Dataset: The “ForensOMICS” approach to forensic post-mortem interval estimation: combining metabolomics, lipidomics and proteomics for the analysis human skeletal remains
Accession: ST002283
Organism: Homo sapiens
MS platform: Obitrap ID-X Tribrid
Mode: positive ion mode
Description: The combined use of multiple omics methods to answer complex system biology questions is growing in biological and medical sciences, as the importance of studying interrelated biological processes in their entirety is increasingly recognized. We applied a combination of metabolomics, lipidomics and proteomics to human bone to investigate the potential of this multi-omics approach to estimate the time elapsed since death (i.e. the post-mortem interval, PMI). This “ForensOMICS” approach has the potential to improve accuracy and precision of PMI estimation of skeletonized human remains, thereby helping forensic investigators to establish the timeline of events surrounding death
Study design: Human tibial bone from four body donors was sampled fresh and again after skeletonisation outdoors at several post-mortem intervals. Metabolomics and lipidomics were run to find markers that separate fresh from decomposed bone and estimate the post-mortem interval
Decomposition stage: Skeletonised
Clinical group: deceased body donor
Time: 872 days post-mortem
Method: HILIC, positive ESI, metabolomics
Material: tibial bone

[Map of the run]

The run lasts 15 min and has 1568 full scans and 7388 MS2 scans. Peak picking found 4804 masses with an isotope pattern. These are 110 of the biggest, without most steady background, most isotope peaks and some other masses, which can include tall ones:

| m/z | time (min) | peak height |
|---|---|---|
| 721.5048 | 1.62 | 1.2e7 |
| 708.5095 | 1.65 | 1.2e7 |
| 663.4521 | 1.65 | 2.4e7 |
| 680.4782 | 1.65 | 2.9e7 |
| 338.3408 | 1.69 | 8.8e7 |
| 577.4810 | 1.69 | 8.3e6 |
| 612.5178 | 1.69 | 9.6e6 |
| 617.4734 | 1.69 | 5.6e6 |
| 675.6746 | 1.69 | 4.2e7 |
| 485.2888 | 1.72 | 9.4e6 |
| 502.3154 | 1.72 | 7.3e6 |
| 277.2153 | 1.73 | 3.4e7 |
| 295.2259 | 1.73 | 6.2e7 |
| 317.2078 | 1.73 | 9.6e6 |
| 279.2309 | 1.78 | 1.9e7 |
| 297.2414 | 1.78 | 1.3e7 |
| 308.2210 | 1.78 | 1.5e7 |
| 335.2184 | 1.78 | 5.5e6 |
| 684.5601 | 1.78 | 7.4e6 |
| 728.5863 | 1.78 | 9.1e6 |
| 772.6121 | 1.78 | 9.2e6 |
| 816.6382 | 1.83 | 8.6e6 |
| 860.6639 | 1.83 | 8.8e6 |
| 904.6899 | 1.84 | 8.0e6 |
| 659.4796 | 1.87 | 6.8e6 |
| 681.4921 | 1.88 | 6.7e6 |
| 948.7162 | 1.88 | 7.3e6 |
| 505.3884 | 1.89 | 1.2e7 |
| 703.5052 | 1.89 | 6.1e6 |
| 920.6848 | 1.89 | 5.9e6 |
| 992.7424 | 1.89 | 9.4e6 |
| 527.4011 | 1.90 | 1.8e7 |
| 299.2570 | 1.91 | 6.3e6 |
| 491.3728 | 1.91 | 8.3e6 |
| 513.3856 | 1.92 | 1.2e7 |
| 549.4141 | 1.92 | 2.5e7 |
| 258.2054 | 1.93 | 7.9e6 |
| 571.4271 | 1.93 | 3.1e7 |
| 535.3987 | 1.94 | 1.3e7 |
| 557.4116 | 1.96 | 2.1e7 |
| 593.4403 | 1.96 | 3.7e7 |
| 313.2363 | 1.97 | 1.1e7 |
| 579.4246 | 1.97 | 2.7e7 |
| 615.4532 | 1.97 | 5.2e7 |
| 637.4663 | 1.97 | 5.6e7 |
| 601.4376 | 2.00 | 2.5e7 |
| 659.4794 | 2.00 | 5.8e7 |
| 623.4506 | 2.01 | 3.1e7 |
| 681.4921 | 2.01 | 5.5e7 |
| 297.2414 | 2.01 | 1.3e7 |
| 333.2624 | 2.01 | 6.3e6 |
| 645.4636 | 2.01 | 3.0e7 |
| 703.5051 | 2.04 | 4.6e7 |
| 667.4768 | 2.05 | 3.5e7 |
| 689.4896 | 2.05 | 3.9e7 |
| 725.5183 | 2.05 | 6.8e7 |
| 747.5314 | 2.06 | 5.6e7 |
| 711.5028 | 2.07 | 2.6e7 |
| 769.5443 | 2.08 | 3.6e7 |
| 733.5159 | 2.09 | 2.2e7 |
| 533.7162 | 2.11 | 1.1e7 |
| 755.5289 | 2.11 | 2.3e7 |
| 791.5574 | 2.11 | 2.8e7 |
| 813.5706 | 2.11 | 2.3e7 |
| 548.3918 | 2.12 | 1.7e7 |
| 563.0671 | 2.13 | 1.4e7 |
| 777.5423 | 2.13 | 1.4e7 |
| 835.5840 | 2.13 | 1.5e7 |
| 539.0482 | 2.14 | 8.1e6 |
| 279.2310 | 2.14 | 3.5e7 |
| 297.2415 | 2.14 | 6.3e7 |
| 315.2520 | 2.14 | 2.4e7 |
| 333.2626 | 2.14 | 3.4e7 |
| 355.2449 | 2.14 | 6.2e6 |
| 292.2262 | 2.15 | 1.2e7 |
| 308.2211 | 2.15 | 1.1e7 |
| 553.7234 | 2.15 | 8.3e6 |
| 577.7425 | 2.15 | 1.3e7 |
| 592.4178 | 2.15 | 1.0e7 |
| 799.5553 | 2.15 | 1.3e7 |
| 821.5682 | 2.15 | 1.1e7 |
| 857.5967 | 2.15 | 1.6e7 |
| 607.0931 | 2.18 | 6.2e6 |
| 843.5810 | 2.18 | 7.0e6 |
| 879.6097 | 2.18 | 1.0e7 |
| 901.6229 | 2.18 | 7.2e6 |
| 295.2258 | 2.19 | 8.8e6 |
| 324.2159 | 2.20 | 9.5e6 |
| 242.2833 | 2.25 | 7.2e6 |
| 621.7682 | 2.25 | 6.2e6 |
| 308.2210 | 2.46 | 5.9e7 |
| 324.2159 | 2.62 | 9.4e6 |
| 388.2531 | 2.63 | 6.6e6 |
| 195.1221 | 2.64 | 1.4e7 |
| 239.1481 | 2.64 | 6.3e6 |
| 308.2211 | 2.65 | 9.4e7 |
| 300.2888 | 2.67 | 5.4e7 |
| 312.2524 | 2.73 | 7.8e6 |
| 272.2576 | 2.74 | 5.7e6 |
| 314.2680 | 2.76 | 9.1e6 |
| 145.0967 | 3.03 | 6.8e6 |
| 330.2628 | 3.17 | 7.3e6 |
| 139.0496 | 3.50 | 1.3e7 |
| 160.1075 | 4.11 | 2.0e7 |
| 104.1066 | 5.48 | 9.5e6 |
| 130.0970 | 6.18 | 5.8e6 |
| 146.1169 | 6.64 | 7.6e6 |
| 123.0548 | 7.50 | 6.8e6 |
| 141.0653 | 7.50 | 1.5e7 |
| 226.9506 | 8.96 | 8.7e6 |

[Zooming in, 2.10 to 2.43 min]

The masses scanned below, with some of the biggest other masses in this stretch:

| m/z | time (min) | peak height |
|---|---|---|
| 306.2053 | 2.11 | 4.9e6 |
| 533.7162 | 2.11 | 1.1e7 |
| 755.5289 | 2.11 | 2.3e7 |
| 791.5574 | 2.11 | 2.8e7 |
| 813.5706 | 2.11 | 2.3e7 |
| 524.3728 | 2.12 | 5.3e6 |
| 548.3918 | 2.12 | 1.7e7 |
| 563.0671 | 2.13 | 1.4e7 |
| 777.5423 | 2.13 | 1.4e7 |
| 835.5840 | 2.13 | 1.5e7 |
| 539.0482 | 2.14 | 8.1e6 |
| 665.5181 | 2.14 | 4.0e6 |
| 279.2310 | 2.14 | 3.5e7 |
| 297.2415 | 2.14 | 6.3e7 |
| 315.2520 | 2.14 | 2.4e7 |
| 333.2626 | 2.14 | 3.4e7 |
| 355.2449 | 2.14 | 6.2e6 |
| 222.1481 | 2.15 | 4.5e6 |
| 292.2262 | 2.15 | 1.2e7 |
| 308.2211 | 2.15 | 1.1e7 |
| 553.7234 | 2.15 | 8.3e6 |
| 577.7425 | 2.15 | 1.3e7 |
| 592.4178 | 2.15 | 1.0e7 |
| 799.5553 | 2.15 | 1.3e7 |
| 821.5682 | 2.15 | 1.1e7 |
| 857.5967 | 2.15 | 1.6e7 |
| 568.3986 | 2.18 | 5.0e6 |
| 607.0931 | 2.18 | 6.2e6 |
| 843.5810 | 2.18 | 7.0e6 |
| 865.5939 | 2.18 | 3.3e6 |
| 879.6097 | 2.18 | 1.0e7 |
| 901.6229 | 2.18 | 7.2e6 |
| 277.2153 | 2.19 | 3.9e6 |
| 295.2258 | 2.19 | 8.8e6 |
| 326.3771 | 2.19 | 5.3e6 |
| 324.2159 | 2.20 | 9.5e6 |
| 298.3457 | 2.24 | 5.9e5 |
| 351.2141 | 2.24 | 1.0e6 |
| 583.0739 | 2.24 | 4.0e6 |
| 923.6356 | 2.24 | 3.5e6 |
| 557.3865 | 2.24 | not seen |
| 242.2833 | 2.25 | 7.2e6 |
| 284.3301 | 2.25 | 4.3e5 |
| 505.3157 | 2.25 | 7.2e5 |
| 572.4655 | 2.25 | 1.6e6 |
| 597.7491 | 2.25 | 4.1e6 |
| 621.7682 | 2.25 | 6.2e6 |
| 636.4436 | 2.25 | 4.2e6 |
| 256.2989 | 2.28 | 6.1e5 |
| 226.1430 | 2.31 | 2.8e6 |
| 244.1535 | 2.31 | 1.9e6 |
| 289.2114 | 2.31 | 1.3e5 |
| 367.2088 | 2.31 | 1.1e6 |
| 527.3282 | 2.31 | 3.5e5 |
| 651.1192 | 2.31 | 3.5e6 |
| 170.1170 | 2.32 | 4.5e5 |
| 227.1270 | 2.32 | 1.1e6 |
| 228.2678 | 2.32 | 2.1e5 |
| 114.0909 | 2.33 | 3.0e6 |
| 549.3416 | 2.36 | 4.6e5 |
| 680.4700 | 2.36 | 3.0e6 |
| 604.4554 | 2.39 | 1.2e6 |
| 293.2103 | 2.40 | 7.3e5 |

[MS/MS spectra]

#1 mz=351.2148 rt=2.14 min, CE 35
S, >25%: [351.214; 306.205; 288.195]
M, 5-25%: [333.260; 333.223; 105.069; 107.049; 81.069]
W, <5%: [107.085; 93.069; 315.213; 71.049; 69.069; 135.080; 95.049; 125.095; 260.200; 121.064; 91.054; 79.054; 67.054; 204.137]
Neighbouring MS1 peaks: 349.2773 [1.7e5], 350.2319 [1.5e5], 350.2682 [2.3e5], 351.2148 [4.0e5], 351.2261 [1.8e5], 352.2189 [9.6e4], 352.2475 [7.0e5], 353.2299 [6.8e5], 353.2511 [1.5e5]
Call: The ion is C20H31O5+. This scan alone may not settle the call.

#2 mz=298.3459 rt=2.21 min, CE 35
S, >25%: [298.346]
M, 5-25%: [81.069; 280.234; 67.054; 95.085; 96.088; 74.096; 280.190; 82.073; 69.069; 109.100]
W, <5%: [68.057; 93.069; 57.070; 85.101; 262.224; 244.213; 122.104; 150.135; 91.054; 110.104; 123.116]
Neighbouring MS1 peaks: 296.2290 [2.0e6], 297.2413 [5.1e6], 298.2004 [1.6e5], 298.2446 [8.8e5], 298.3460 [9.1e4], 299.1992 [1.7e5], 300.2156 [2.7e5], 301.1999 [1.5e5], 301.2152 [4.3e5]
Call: Ion formula probably C20H44N+. The spectrum may be mixed.

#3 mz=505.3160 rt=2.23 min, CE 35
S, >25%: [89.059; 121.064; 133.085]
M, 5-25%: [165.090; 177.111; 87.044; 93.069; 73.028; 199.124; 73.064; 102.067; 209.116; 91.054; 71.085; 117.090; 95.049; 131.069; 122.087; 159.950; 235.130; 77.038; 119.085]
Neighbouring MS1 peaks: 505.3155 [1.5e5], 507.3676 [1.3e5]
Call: Reads as multiply charged ion. This ion alone may not settle the call.

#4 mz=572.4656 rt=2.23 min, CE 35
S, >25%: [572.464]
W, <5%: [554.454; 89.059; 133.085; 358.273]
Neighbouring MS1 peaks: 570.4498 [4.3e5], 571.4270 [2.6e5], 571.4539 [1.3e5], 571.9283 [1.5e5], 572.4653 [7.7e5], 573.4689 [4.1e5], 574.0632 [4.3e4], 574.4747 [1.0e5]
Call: Ion formula probably C36H62NO4+.
Assigned peaks: 358.273 C23H36NO2+; 554.454 C36H60NO3+ loss of H2O; 572.464 precursor

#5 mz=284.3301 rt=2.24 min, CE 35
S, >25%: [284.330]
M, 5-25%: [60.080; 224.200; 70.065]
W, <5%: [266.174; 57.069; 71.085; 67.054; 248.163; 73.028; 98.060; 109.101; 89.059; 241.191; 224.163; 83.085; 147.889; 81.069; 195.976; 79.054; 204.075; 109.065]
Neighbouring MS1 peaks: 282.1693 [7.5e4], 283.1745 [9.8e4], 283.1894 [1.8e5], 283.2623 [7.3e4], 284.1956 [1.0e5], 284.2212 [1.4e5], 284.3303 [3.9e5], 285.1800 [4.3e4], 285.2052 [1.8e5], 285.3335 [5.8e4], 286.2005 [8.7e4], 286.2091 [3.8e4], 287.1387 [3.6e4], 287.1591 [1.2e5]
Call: The ion is C19H42N+. This scan alone may not settle the call.

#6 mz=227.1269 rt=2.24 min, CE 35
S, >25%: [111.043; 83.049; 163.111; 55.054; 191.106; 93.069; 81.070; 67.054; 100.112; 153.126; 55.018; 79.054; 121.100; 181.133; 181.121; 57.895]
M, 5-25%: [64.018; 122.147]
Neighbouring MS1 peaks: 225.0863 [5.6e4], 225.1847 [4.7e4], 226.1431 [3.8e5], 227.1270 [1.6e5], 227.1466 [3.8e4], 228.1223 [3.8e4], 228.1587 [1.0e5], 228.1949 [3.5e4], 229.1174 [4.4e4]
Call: The ion is C12H19O4+.
Candidates for C12H20O5 [M+H-H2O]+, with the chance of each: 4-Oxododecanedioic acid, O=C(O)CCCCCCCC(=O)CCC(=O)O: 0.10; not listed: 0.90
Assigned peaks: 55.018 C3H3O+; 55.054 C4H7+; 67.054 C5H7+; 79.054 C6H7+; 81.070 C6H9+; 83.049 C5H7O+; 93.069 C7H9+; 111.043 C6H7O2+; 121.100 C9H13+; 153.126 C10H17O+ loss of C2H2O3; 163.111 C11H15O+ loss of CH2O2 + H2O; 181.121 C11H17O2+ loss of CH2O2; 191.106 C12H15O2+ loss of 2 H2O

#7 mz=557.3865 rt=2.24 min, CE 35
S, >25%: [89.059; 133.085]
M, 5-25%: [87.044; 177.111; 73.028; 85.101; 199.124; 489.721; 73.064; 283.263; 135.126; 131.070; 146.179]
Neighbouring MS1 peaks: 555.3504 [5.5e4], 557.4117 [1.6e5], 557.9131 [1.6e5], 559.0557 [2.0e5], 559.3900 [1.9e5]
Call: Candidate ion formulas, none certain: C27H57O11+, score 0.11. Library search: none.

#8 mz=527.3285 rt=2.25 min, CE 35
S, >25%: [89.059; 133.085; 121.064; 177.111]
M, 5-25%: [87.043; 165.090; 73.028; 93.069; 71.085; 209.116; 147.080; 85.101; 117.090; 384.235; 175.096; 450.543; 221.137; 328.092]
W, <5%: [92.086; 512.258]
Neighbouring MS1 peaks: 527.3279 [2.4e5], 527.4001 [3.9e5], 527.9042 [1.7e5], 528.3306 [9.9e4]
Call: Formula: undetermined. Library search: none. The spectrum may be mixed.

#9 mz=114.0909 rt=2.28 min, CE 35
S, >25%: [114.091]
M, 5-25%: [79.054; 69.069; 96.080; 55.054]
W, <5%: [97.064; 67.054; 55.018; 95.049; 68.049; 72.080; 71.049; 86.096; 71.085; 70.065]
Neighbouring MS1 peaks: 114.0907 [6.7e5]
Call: The ion is C6H12NO+.
Assigned peaks: 55.018 C3H3O+ loss of C3H9N; 55.054 C4H7+ loss of C2H5NO; 67.054 C5H7+ loss of CH5NO; 68.049 C4H6N+ loss of C2H6O; 69.069 C5H9+ loss of CH3NO; 71.049 C4H7O+ loss of C2H5N; 71.085 C5H11+ loss of HNCO; 72.080 C4H10N+ loss of C2H2O; 79.054 C6H7+ loss of H2O + NH3; 86.096 C5H12N+ loss of CO; 96.080 C6H10N+ loss of H2O; 97.064 C6H9O+ loss of NH3; 114.091 precursor

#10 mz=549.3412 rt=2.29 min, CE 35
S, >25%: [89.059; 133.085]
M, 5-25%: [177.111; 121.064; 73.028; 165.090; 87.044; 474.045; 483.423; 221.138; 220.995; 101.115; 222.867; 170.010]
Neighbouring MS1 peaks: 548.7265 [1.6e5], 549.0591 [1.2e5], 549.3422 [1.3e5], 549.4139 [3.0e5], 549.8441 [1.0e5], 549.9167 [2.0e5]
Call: Candidate ion formulas, none certain: C31H49O8+, score 0.50. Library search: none. The spectrum may be mixed.

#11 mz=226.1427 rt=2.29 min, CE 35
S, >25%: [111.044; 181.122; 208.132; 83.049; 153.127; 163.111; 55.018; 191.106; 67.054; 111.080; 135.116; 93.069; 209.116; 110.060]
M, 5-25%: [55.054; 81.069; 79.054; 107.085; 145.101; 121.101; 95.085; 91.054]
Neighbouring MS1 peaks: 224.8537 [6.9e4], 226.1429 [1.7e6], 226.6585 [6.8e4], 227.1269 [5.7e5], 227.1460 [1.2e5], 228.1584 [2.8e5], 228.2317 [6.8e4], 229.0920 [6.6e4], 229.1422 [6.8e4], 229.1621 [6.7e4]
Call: The ion is C12H20NO3+.
Assigned peaks: 55.018 C3H3O+; 55.054 C4H7+; 67.054 C5H7+; 79.054 C6H7+; 81.069 C6H9+; 83.049 C5H7O+; 91.054 C7H7+; 93.069 C7H9+; 95.085 C7H11+; 107.085 C8H11+; 110.060 C6H8NO+; 111.044 C6H7O2+; 111.080 C7H11O+; 121.101 C9H13+; 135.116 C10H15+ loss of C2H5NO3; 145.101 C11H13+; 153.127 C10H17O+ loss of C2H3NO2; 163.111 C11H15O+ loss of CH5NO2; 181.122 C11H17O2+ loss of CH3NO; 191.106 C12H15O2+ loss of H2O + NH3; 208.132 C12H18NO2+ loss of H2O; 209.116 C12H17O3+ loss of NH3

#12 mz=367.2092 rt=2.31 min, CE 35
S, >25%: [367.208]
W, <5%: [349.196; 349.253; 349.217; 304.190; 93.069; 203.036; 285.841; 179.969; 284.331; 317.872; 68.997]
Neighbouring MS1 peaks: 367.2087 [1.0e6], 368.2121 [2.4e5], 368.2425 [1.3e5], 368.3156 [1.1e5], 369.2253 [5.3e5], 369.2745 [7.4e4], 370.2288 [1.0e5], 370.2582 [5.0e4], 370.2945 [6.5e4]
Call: Ion formula probably C18H32NaO6+. This scan alone may not settle the call.

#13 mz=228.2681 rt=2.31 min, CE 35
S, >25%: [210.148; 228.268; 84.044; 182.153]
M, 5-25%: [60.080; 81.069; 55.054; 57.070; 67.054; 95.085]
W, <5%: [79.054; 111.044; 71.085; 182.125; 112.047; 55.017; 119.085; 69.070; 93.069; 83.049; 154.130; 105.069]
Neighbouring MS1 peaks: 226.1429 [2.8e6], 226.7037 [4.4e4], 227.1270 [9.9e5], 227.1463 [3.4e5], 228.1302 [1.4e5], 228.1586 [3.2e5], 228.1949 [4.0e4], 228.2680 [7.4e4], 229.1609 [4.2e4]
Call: Ion formula probably C15H34N+. Some main peaks are unassigned, so the spectrum may be mixed. The spectrum may be mixed.

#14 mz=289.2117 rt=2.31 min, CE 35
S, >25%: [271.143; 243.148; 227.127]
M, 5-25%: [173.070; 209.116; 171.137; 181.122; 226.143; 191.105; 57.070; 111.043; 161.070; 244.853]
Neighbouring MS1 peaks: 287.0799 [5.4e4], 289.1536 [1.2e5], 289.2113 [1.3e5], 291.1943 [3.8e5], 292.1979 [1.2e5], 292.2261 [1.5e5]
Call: Ion formula probably C14H29N2O4+. This ion alone may not settle the call. Some main peaks are unassigned, so the spectrum may be mixed.

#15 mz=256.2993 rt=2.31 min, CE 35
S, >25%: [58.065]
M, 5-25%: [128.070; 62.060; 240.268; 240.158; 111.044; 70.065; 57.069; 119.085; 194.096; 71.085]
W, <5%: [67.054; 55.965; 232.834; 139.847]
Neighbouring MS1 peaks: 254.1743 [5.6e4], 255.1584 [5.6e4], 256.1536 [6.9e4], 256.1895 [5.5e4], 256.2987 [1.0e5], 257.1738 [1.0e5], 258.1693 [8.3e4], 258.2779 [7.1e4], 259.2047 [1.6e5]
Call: The ion is C17H38N+.
Candidates, with the chance of each: Trimethyltetradecylammonium, CCCCCCCCCCCCCC[N+](C)(C)C as [M]+: 0.25; N,N-dimethylpentadecan-1-amine, CCCCCCCCCCCCCCCN(C)C as [M+H]+: 0.03; not listed: 0.72
Assigned peaks: 57.069 C4H9+; 58.065 C3H8N+; 71.085 C5H11+; 240.268 C16H34N+ loss of CH4

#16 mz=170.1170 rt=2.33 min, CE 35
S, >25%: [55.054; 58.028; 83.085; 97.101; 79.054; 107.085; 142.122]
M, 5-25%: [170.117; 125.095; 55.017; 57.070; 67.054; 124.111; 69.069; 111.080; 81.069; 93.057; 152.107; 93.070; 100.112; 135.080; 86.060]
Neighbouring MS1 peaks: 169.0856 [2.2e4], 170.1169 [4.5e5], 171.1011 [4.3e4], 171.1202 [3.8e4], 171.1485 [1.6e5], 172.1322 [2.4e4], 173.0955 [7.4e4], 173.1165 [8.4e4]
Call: The ion is C9H16NO2+.
Assigned peaks: 55.017 C3H3O+; 55.054 C4H7+; 57.070 C4H9+; 58.028 C2H4NO+; 67.054 C5H7+; 69.069 C5H9+; 79.054 C6H7+ loss of C3H9NO2; 81.069 C6H9+ loss of C3H7NO2; 83.085 C6H11+ loss of C3H5NO2; 86.060 C4H8NO+ loss of C5H8O; 93.057 C6H7N+•; 93.070 C7H9+ loss of C2H7NO2; 97.101 C7H13+ loss of C2H3NO2; 100.112 C6H14N+ loss of C3H2O2; 107.085 C8H11+ loss of CH5NO2; 111.080 C7H11O+ loss of C2H5NO; 124.111 C8H14N+ loss of CH2O2; 125.095 C8H13O+ loss of CH3NO; 135.080 C9H11O+ loss of H2O + NH3; 142.122 C8H16NO+ loss of CO; 152.107 C9H14NO+ loss of H2O; 170.117 precursor

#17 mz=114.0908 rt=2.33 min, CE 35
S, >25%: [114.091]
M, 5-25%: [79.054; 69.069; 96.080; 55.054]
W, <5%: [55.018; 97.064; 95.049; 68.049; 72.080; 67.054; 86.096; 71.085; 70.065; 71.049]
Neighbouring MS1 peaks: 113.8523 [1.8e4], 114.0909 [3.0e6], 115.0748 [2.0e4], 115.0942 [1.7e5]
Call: The ion is C6H12NO+.
Assigned peaks: 55.018 C3H3O+ loss of C3H9N; 55.054 C4H7+ loss of C2H5NO; 67.054 C5H7+ loss of CH5NO; 68.049 C4H6N+ loss of C2H6O; 69.069 C5H9+ loss of CH3NO; 70.065 C4H8N+ loss of C2H4O; 71.049 C4H7O+ loss of C2H5N; 71.085 C5H11+ loss of HNCO; 72.080 C4H10N+ loss of C2H2O; 79.054 C6H7+ loss of H2O + NH3; 86.096 C5H12N+ loss of CO; 96.080 C6H10N+ loss of H2O; 97.064 C6H9O+ loss of NH3; 114.091 precursor

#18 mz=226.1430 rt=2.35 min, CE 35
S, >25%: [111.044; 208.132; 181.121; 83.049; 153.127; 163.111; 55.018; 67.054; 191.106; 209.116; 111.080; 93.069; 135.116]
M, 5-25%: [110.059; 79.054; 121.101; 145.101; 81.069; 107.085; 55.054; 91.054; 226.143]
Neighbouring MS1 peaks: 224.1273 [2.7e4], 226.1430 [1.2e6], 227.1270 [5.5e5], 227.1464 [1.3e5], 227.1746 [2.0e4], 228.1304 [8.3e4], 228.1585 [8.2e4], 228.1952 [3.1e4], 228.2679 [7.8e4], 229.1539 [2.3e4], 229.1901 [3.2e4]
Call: The ion is C12H20NO3+.
Assigned peaks: 55.018 C3H3O+; 55.054 C4H7+; 67.054 C5H7+; 79.054 C6H7+; 81.069 C6H9+; 83.049 C5H7O+; 91.054 C7H7+; 93.069 C7H9+; 107.085 C8H11+; 110.059 C6H8NO+; 111.044 C6H7O2+; 111.080 C7H11O+; 121.101 C9H13+; 135.116 C10H15+ loss of C2H5NO3; 145.101 C11H13+; 153.127 C10H17O+ loss of C2H3NO2; 163.111 C11H15O+ loss of CH5NO2; 181.121 C11H17O2+ loss of CH3NO; 191.106 C12H15O2+ loss of H2O + NH3; 208.132 C12H18NO2+ loss of H2O; 209.116 C12H17O3+ loss of NH3; 226.143 precursor

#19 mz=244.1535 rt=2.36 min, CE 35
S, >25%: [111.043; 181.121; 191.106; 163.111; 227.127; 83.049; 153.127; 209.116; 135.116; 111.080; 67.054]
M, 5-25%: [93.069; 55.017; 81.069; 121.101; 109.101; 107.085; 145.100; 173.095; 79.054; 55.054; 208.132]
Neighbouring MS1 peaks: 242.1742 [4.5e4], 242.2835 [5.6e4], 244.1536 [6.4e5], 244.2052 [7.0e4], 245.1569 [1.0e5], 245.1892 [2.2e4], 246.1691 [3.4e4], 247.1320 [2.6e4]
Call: The ion is C12H22NO4+.
Assigned peaks: 55.017 C3H3O+; 55.054 C4H7+; 67.054 C5H7+; 79.054 C6H7+; 81.069 C6H9+; 83.049 C5H7O+; 93.069 C7H9+; 107.085 C8H11+; 109.101 C8H13+; 111.043 C6H7O2+; 111.080 C7H11O+; 121.101 C9H13+; 135.116 C10H15+; 145.100 C11H13+; 153.127 C10H17O+ loss of C2H5NO3; 163.111 C11H15O+; 173.095 C12H13O+; 181.121 C11H17O2+ loss of CH5NO2; 191.106 C12H15O2+ loss of 2 H2O + NH3; 208.132 C12H18NO2+ loss of 2 H2O; 209.116 C12H17O3+ loss of H2O + NH3; 227.127 C12H19O4+ loss of NH3

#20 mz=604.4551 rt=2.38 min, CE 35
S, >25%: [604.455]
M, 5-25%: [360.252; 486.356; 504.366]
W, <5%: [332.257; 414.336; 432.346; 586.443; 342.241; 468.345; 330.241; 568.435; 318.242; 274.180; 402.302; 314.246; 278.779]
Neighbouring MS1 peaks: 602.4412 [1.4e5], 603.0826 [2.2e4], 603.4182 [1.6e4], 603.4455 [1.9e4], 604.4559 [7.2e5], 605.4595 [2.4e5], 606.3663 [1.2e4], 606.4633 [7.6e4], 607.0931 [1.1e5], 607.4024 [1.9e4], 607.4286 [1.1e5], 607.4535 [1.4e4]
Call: Ion formula probably C36H62NO6+. This ion alone may not settle the call.
Assigned peaks: 274.180 C17H24NO2+; 314.246 C21H32NO+; 318.242 C20H32NO2+; 330.241 C21H32NO2+; 332.257 C21H34NO2+; 342.241 C22H32NO2+; 360.252 C22H34NO3+; 414.336 C27H44NO2+; 432.346 C27H46NO3+; 486.356 C30H48NO4+; 504.366 C30H50NO5+; 568.435 C36H58NO4+ loss of 2 H2O; 586.443 C36H60NO5+ loss of H2O; 604.455 precursor

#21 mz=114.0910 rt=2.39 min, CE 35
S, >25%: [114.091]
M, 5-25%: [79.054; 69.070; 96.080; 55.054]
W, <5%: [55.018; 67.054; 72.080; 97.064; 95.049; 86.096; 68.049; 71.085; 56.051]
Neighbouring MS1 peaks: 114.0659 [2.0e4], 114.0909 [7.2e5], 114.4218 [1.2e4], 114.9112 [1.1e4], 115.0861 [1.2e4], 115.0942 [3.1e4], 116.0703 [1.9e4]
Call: The ion is C6H12NO+.
Assigned peaks: 55.018 C3H3O+ loss of C3H9N; 55.054 C4H7+ loss of C2H5NO; 67.054 C5H7+ loss of CH5NO; 68.049 C4H6N+ loss of C2H6O; 69.070 C5H9+ loss of CH3NO; 71.085 C5H11+ loss of HNCO; 72.080 C4H10N+ loss of C2H2O; 79.054 C6H7+ loss of H2O + NH3; 86.096 C5H12N+ loss of CO; 96.080 C6H10N+ loss of H2O; 97.064 C6H9O+ loss of NH3; 114.091 precursor

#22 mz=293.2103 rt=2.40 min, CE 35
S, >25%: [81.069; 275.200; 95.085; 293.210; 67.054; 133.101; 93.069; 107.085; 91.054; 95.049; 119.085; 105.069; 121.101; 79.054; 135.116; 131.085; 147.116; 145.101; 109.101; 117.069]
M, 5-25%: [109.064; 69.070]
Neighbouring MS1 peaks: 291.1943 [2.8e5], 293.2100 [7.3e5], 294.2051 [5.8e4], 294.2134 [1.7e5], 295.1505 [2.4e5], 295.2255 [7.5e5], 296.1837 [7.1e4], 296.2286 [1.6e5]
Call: The ion is C18H29O3+. Likely class: Fatty Acyls.
Assigned peaks: 67.054 C5H7+; 69.070 C5H9+; 79.054 C6H7+; 81.069 C6H9+; 91.054 C7H7+; 93.069 C7H9+; 95.049 C6H7O+; 95.085 C7H11+; 105.069 C8H9+; 107.085 C8H11+; 109.064 C7H9O+; 109.101 C8H13+; 117.069 C9H9+; 119.085 C9H11+; 121.101 C9H13+; 131.085 C10H11+; 133.101 C10H13+; 135.116 C10H15+; 145.101 C11H13+; 147.116 C11H15+; 275.200 C18H27O2+ loss of H2O; 293.210 precursor

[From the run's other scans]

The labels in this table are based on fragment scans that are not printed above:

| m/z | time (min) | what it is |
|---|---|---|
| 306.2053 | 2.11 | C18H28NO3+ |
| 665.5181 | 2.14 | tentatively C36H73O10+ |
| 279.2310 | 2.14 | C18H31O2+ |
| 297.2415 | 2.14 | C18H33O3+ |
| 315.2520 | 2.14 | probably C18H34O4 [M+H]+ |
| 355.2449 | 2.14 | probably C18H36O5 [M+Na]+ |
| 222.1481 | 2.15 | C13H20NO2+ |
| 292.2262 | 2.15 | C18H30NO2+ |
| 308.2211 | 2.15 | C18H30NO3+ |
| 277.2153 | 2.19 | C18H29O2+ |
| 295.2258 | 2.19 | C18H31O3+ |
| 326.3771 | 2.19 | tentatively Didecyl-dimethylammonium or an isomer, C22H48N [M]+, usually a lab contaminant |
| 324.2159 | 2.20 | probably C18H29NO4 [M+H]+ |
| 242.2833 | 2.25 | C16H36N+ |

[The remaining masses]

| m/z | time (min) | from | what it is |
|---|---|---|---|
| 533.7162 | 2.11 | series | likely an ethoxylated polymer, one of a series 44.026 Da apart in neutral mass |
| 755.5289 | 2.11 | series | likely an ethoxylated polymer, one of a series 44.026 Da apart in neutral mass |
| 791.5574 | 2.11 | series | likely an ethoxylated polymer, one of a series 44.026 Da apart in neutral mass |
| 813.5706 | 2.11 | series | likely an ethoxylated polymer, one of a series 44.026 Da apart in neutral mass |
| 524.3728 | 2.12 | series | likely an ethoxylated polymer, one of a series 44.026 Da apart in neutral mass |
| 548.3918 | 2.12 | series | likely an ethoxylated polymer, one of a series 44.026 Da apart in neutral mass |
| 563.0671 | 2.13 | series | likely an ethoxylated polymer, one of a series 44.026 Da apart in neutral mass |
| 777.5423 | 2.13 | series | likely an ethoxylated polymer, one of a series 44.026 Da apart in neutral mass |
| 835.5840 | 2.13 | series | likely an ethoxylated polymer, one of a series 44.026 Da apart in neutral mass |
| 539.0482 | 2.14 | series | likely an ethoxylated polymer, one of a series 44.026 Da apart in neutral mass |
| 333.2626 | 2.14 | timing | probably [M+H]+ of the molecule that gives 355.2449 (C18H36O5) |
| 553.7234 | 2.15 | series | likely an ethoxylated polymer, one of a series 44.026 Da apart in neutral mass |
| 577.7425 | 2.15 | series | likely an ethoxylated polymer, one of a series 44.026 Da apart in neutral mass |
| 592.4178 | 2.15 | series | likely an ethoxylated polymer, one of a series 44.026 Da apart in neutral mass |
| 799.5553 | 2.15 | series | likely an ethoxylated polymer, one of a series 44.026 Da apart in neutral mass |
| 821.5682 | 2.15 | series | likely an ethoxylated polymer, one of a series 44.026 Da apart in neutral mass |
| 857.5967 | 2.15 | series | likely an ethoxylated polymer, one of a series 44.026 Da apart in neutral mass |
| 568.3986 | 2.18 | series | likely an ethoxylated polymer, one of a series 44.026 Da apart in neutral mass |
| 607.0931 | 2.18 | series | likely an ethoxylated polymer, one of a series 44.026 Da apart in neutral mass |
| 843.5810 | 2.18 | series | likely an ethoxylated polymer, one of a series 44.026 Da apart in neutral mass |
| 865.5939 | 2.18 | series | likely an ethoxylated polymer, one of a series 44.026 Da apart in neutral mass |
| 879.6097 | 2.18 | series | likely an ethoxylated polymer, one of a series 44.026 Da apart in neutral mass |
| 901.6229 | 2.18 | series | likely an ethoxylated polymer, one of a series 44.026 Da apart in neutral mass |
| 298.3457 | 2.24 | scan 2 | tentatively C20H44N+ (the spectrum may be mixed) |
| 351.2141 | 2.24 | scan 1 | probably C20H31O5+ |
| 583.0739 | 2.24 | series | likely an ethoxylated polymer, one of a series 44.026 Da apart in neutral mass |
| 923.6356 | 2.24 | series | likely an ethoxylated polymer, one of a series 44.026 Da apart in neutral mass |
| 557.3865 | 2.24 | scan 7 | unlabelled |
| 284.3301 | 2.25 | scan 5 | probably C19H42N+ |
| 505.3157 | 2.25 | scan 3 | probably a multiply charged ion, in a PEG-type series, so probably a contaminant |
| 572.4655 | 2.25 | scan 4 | tentatively C36H62NO4+ |
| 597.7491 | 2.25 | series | likely an ethoxylated polymer, one of a series 44.026 Da apart in neutral mass |
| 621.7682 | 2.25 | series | likely an ethoxylated polymer, one of a series 44.026 Da apart in neutral mass |
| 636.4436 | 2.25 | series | likely an ethoxylated polymer, one of a series 44.026 Da apart in neutral mass |
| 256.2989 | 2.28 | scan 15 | C17H38N+ |
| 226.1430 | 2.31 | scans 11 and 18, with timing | probably [M+H-H2O]+ of the molecule that gives 244.1535 (C12H21NO4) |
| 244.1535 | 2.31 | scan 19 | C12H22NO4+, which with 226.1430 and 227.1270 fits [M+H]+ of C12H21NO4 |
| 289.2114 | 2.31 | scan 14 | tentatively C14H29N2O4+ (the spectrum may be mixed) |
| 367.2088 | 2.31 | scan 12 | tentatively C18H32NaO6+ |
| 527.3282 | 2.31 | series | likely an ethoxylated polymer, one of a series 44.026 Da apart in neutral mass |
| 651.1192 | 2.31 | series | likely an ethoxylated polymer, one of a series 44.026 Da apart in neutral mass |
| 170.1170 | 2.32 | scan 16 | C9H16NO2+ |
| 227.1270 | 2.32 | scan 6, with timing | probably [M+H-NH3]+ of the molecule that gives 244.1535 (C12H21NO4) |
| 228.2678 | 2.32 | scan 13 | tentatively C15H34N+ (the spectrum may be mixed) |
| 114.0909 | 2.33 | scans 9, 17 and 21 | C6H12NO+ |
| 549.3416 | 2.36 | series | likely an ethoxylated polymer, one of a series 44.026 Da apart in neutral mass |
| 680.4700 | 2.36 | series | likely an ethoxylated polymer, one of a series 44.026 Da apart in neutral mass |
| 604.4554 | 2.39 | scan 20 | tentatively C36H62NO6+ |
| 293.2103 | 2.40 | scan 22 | C18H29O3+ |

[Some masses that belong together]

- At 2.14 min, 2 masses probably come from one molecule, C18H36O5: 355.2449 [M+Na]+ and 333.2626 [M+H]+.
- At 2.31 min, 3 masses probably come from one molecule, C12H21NO4: 244.1535 [M+H]+, 226.1430 [M+H-H2O]+ and 227.1270 [M+H-NH3]+.